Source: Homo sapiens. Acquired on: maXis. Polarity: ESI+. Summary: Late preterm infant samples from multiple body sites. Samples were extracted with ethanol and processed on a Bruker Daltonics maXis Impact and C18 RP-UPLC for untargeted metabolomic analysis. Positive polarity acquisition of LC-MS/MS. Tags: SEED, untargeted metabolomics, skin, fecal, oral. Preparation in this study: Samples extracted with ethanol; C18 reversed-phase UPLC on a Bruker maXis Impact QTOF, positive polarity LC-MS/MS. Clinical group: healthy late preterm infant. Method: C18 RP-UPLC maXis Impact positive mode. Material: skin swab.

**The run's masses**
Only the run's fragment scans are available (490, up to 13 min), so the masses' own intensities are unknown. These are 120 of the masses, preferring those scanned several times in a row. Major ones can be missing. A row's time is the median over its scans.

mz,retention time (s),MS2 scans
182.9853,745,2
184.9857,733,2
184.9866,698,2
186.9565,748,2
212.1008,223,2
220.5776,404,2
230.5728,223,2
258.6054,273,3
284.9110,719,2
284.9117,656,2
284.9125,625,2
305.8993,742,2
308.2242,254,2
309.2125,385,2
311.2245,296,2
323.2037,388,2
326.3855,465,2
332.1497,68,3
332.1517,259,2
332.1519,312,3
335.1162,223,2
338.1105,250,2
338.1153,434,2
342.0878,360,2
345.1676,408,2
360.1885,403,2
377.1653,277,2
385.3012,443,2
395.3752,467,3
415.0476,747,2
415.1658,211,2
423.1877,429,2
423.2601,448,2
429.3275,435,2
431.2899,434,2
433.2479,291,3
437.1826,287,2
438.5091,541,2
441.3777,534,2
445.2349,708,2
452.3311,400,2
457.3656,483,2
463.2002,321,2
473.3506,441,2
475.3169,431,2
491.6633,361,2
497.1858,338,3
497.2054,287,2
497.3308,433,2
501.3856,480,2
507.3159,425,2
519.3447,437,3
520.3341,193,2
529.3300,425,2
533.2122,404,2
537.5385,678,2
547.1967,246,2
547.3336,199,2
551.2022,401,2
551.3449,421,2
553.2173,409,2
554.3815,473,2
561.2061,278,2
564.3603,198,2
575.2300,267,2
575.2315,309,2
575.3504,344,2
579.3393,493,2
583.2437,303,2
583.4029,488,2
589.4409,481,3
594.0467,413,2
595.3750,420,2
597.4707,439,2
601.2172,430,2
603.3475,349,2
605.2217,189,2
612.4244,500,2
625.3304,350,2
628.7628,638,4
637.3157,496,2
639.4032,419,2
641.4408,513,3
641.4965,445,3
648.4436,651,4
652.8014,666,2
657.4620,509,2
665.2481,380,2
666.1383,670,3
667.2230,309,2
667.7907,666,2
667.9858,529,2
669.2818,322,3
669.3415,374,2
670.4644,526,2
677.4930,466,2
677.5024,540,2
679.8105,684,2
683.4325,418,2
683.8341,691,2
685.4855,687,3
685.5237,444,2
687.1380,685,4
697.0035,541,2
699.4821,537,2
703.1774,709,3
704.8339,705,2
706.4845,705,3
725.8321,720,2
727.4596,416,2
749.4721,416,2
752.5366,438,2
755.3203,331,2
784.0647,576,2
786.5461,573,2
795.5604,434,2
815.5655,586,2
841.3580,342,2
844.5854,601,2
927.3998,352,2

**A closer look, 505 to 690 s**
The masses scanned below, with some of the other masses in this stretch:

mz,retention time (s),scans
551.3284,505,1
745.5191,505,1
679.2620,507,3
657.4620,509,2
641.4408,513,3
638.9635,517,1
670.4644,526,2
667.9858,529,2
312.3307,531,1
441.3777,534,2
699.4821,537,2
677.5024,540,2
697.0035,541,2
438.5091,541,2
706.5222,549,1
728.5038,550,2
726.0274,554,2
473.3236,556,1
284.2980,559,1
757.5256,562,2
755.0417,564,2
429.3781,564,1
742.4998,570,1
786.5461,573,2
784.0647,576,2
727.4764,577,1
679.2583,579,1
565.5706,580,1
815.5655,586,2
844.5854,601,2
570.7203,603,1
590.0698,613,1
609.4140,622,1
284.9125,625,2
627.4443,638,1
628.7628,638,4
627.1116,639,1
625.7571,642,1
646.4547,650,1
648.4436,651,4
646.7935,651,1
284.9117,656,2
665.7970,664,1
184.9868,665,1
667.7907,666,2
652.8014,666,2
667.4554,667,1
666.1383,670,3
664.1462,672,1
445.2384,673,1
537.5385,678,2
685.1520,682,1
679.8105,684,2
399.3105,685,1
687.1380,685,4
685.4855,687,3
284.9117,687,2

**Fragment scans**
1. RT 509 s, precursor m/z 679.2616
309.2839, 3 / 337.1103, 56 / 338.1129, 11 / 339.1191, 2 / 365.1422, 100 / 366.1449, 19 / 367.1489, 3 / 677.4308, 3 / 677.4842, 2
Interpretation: Tentative formulas, best first: C33H43O15+, score 0.40.

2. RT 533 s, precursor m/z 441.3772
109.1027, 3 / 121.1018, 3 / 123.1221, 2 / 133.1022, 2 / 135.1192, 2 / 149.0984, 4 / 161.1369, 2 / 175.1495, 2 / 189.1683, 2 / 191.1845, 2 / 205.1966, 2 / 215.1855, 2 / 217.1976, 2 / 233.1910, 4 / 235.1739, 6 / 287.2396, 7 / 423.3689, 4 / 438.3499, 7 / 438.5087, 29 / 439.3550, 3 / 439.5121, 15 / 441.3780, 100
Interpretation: Best ion formula, uncertain: C30H49O2+. A better scan would help confirm this.

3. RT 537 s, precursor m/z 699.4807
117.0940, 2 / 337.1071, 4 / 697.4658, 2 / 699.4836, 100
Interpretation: Best ion formula, uncertain: C38H69NO8P+. The selected precursor is its M+1 isotope peak.

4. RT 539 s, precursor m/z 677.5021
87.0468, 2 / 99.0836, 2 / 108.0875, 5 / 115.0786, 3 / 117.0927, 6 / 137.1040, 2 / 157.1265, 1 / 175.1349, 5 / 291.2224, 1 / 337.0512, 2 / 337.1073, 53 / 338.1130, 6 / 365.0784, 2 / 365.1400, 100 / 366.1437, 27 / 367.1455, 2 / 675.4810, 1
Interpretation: Best ion formula, uncertain: C37H70N2NaO7+. A better scan would help confirm this.

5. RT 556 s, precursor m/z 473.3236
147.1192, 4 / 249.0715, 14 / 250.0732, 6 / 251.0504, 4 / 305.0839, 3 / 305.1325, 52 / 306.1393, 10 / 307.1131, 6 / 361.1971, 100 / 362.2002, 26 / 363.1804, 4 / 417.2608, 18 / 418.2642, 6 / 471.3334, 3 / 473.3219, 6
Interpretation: Best ion formula, uncertain: C29H46O3P+. A better scan would help confirm this.
Candidates for C29H45O3P [M+H]+, with the chance of each: CC(C)(C)c1ccc(OP(C)(=O)Oc2ccc(C(C)(C)C)cc2C(C)(C)C)c(C(C)(C)C)c1: 0.16; bis(2,4-ditert-butylphenyl) methyl phosphite, COP(Oc1ccc(C(C)(C)C)cc1C(C)(C)C)Oc1ccc(C(C)(C)C)cc1C(C)(C)C: 0.09; Cc1cc(C(C)(C)C)c(OP(O)Oc2ccc(C(C)(C)C)cc2C(C)(C)C)c(C(C)(C)C)c1: 0.07; something else: 0.68
Annotated peaks: 305.1325 C17H22O3P+; 361.1971 C21H30O3P+; 417.2608 C25H38O3P+ (loss of C4H8); 473.3219 C29H46O3P+ (precursor)

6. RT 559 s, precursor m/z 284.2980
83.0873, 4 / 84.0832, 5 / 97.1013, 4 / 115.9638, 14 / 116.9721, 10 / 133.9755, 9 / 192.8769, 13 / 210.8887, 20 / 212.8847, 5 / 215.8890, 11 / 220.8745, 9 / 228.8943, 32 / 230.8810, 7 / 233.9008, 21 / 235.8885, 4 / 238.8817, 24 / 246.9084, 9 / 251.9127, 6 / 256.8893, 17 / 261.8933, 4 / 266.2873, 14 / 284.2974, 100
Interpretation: Reads as inorganic or metal-containing ion.

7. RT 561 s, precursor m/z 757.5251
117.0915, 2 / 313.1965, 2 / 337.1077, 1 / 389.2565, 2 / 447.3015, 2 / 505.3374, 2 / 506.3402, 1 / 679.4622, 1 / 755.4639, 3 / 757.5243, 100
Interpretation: Best ion formula, uncertain: C42H75N2NaO6P+. This ion alone may not settle the call.
Annotated peaks: 117.0915 C6H13O2+; 757.5243 C42H75N2NaO6P+ (precursor)

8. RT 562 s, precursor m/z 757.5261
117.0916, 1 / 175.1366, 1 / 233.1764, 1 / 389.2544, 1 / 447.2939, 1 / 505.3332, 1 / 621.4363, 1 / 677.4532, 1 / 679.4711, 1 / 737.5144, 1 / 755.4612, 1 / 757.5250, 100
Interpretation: Best ion formula, uncertain: C42H75N2NaO6P+. This ion alone may not settle the call.
Annotated peaks: 117.0916 C6H13O2+; 757.5250 C42H75N2NaO6P+ (precursor)

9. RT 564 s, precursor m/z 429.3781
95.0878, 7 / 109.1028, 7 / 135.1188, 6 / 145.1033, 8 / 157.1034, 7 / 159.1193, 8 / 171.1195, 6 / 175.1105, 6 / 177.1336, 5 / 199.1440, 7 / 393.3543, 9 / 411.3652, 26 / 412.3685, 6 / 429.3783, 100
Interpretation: Likely formula C29H48O2 ([M+H]+, ion C29H49O2+). Likely class: Steroids and steroid derivatives. A better scan would help confirm this.
Candidates for C29H48O2 [M+H]+, with the chance of each: CCC(CCC(C)C1CCC2C3C(=O)C=C4CC(O)CCC4(C)C3CCC12C)C(C)C: 0.25; CCC(CCC(C)C1CCC2C3C(C=O)=C4CC(O)CCC4(C)C3CCC12C)C(C)C: 0.07; Stigmastane-3,6-dione, CCC(CCC(C)C1CCC2C3CC(=O)C4CC(=O)CCC4(C)C3CCC12C)C(C)C: 0.04; CCC(CCC(C)C1CCC2C3C(=O)C(=O)C4CCCCC4(C)C3CCC12C)C(C)C: 0.03; something else: 0.61
Annotated peaks: 109.1028 C8H13+; 135.1188 C10H15+; 145.1033 C11H13+; 157.1034 C12H13+; 175.1105 C12H15O+; 393.3543 C29H45+ (loss of 2 H2O); 411.3652 C29H47O+ (loss of H2O); 429.3783 C29H49O2+ (precursor)

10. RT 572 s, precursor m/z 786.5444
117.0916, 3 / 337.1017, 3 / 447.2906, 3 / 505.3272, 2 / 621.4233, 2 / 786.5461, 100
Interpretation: Best ion formula, uncertain: C44H78NNaO7P+. This ion alone may not settle the call.
Annotated peaks: 117.0916 C6H13O2+; 786.5461 C44H78NNaO7P+ (precursor)

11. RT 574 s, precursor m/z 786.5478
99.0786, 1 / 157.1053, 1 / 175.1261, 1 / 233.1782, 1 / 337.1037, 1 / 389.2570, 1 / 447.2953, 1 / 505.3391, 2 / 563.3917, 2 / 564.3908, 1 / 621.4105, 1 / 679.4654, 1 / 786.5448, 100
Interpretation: Best ion formula, uncertain: C44H78NNaO7P+. This ion alone may not settle the call.

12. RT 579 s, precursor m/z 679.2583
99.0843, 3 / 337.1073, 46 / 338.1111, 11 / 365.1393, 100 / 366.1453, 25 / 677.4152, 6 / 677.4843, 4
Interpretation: Tentative formulas, best first: C33H43O15+, score 0.21; C40H39O10+, score 0.10.

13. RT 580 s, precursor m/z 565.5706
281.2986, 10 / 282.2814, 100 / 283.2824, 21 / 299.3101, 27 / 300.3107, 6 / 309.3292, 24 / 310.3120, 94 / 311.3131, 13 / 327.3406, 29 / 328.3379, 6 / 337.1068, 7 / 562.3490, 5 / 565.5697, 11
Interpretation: [M+H]+ of C36H72N2O2; probably N-[2-(hexadecanoylamino)ethyl]octadecanamide, CCCCCCCCCCCCCCCCCC(=O)NCCNC(=O)CCCCCCCCCCCCCCC or a near isomer. Likely class: Fatty Acyls.
Annotated peaks: 281.2986 C18H37N2+; 282.2814 C18H36NO+; 309.3292 C20H41N2+; 310.3120 C20H40NO+; 327.3406 C20H43N2O+; 565.5697 C36H73N2O2+ (precursor)

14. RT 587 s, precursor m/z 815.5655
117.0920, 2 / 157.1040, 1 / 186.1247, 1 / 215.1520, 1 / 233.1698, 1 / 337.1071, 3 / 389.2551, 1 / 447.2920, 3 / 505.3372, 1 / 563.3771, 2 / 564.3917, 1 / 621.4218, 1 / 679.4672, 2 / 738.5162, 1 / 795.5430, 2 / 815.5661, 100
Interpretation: Best ion formula, uncertain: C46H81NaO8P+. This ion alone may not settle the call.
Annotated peaks: 117.0920 C6H13O2+; 505.3372 C28H51NaO4P+; 815.5661 C46H81NaO8P+ (precursor)

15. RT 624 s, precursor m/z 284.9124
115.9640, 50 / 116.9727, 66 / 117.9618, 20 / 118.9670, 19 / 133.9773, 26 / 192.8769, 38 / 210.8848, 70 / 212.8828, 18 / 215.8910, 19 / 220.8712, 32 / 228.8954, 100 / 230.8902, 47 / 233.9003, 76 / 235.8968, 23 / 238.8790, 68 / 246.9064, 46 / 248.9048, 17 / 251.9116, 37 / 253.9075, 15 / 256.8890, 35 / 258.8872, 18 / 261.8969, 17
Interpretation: Reads as inorganic or metal-containing ion.

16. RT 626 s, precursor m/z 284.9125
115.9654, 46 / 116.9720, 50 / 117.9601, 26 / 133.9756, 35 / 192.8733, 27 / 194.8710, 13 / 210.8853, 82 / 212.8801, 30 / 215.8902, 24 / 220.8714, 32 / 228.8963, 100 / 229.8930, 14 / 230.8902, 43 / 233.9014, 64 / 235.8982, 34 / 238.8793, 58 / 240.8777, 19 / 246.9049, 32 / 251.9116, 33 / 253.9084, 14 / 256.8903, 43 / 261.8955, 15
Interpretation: Reads as inorganic or metal-containing ion.

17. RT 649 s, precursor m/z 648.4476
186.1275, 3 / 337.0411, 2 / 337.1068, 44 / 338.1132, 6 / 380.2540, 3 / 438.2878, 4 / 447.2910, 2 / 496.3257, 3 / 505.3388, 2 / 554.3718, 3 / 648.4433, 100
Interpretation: Tentative formulas, best first: C37H62NO8+, score 0.16.

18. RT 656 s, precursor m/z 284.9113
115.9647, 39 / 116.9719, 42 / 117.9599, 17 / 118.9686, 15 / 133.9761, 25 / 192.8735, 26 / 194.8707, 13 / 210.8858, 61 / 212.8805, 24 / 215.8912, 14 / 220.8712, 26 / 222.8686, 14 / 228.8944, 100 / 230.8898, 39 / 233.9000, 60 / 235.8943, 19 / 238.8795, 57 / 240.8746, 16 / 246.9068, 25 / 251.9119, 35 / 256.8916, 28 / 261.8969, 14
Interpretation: Reads as inorganic or metal-containing ion.

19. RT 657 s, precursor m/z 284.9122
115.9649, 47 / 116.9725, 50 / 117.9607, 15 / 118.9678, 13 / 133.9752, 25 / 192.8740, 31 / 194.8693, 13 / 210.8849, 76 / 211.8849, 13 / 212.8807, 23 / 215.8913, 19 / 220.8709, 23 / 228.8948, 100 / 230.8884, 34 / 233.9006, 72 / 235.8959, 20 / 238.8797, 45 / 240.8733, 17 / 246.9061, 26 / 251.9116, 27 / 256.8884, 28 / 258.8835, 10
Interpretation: Reads as inorganic or metal-containing ion.

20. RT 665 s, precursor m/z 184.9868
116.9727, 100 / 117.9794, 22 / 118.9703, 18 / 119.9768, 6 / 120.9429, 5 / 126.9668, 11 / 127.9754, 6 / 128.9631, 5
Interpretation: Reads as inorganic or metal-containing ion.

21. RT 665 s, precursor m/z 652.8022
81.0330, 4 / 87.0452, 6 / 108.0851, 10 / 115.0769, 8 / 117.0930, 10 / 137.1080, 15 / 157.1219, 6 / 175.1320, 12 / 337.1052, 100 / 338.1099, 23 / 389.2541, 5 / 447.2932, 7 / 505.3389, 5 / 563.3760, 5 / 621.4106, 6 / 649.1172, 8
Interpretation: Fragments with one fitting formula: 117.0930 C6H13O2+, 87.0452 C4H7O2+.

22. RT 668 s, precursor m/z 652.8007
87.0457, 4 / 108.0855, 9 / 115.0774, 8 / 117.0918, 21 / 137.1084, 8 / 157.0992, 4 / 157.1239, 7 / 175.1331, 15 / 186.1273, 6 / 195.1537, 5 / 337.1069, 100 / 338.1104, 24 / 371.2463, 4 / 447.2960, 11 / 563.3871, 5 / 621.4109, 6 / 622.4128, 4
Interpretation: Fragments with one fitting formula: 137.1084 C8H13N2+, 115.0774 C6H11O2+.

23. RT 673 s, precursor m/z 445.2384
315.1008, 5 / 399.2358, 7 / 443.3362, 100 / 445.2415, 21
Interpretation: Best ion formula, uncertain: C20H39NaO7P+. A better scan would help confirm this. Much of the strong signal is not assigned to this ion.

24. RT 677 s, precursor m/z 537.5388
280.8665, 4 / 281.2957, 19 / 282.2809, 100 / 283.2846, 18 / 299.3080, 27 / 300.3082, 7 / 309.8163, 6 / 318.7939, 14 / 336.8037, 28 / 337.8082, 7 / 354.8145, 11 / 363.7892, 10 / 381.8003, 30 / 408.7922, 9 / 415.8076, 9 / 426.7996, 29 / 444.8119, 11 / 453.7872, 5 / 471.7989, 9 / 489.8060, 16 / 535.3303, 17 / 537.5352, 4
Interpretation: [M+H]+ of C34H68N2O2; a weak lead is N-[2-(hexadecanoylamino)ethyl]hexadecanamide, CCCCCCCCCCCCCCCC(=O)NCCNC(=O)CCCCCCCCCCCCCCC or something close to it.

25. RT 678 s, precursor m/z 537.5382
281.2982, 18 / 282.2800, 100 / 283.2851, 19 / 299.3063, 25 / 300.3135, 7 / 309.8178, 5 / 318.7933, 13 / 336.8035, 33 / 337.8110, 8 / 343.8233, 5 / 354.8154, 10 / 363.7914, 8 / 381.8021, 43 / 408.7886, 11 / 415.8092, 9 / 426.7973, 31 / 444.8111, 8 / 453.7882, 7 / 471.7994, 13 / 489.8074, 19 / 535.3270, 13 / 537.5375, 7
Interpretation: [M+H]+ of C34H68N2O2; a weak lead is N-[2-(hexadecanoylamino)ethyl]hexadecanamide, CCCCCCCCCCCCCCCC(=O)NCCNC(=O)CCCCCCCCCCCCCCC or something close to it. Much of the strong signal is not assigned to this ion.

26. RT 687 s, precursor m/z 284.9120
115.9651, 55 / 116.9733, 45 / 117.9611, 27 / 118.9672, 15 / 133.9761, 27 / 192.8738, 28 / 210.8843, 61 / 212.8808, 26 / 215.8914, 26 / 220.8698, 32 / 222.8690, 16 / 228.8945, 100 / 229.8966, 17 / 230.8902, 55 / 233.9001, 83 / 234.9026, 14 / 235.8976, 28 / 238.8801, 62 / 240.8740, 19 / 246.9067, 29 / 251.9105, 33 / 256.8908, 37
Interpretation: Reads as inorganic or metal-containing ion.

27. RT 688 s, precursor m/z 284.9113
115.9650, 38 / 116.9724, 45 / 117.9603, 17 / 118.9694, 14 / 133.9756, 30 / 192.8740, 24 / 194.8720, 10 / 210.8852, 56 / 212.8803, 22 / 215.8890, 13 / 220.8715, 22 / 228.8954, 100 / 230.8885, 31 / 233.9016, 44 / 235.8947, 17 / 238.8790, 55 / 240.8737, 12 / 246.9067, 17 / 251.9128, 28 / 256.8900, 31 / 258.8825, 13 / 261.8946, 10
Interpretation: Reads as inorganic or metal-containing ion.

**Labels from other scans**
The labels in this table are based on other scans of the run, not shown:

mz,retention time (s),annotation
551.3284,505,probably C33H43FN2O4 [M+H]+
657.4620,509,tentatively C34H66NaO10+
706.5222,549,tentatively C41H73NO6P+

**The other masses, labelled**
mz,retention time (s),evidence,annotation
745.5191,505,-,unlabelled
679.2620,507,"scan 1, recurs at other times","unlabelled (perhaps background, or a peak's tail)"
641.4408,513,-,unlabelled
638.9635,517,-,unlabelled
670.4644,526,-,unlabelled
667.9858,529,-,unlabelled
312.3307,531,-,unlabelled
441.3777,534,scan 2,tentatively C30H49O2+
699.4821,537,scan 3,perhaps an isotope peak of C38H69NO8P+
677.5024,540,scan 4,tentatively C37H70N2NaO7+
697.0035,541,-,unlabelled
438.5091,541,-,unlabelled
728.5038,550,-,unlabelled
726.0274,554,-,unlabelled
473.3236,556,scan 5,tentatively C29H46O3P+
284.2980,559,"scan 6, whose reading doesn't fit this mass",unlabelled
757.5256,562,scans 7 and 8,tentatively C42H75N2NaO6P+
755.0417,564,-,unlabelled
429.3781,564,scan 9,probably C29H48O2 [M+H]+
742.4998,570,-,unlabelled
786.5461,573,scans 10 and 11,tentatively C44H78NNaO7P+
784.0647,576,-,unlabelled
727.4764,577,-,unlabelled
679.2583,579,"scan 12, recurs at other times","unlabelled (perhaps background, or a peak's tail)"
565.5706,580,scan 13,"likely N-[2-(hexadecanoylamino)ethyl]octadecanamide or an isomer, C36H72N2O2 [M+H]+, usually a lab contaminant"
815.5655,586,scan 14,tentatively C46H81NaO8P+
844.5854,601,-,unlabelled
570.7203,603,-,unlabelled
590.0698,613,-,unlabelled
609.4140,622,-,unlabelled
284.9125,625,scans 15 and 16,probably an inorganic or metal-containing ion
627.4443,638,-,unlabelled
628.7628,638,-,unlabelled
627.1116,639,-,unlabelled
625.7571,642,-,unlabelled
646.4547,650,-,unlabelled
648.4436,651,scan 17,unlabelled
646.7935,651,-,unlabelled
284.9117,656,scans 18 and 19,probably an inorganic or metal-containing ion
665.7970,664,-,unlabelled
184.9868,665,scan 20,probably an inorganic or metal-containing ion
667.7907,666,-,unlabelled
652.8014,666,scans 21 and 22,unlabelled
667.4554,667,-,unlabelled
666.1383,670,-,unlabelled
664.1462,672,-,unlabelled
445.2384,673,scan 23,tentatively C20H39NaO7P+ (the spectrum may be mixed)
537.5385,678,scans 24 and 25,"tentatively N-[2-(hexadecanoylamino)ethyl]hexadecanamide or an isomer, C34H68N2O2 [M+H]+, usually a lab contaminant"
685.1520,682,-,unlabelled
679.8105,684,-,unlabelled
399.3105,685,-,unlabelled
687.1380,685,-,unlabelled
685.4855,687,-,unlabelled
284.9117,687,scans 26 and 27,probably an inorganic or metal-containing ion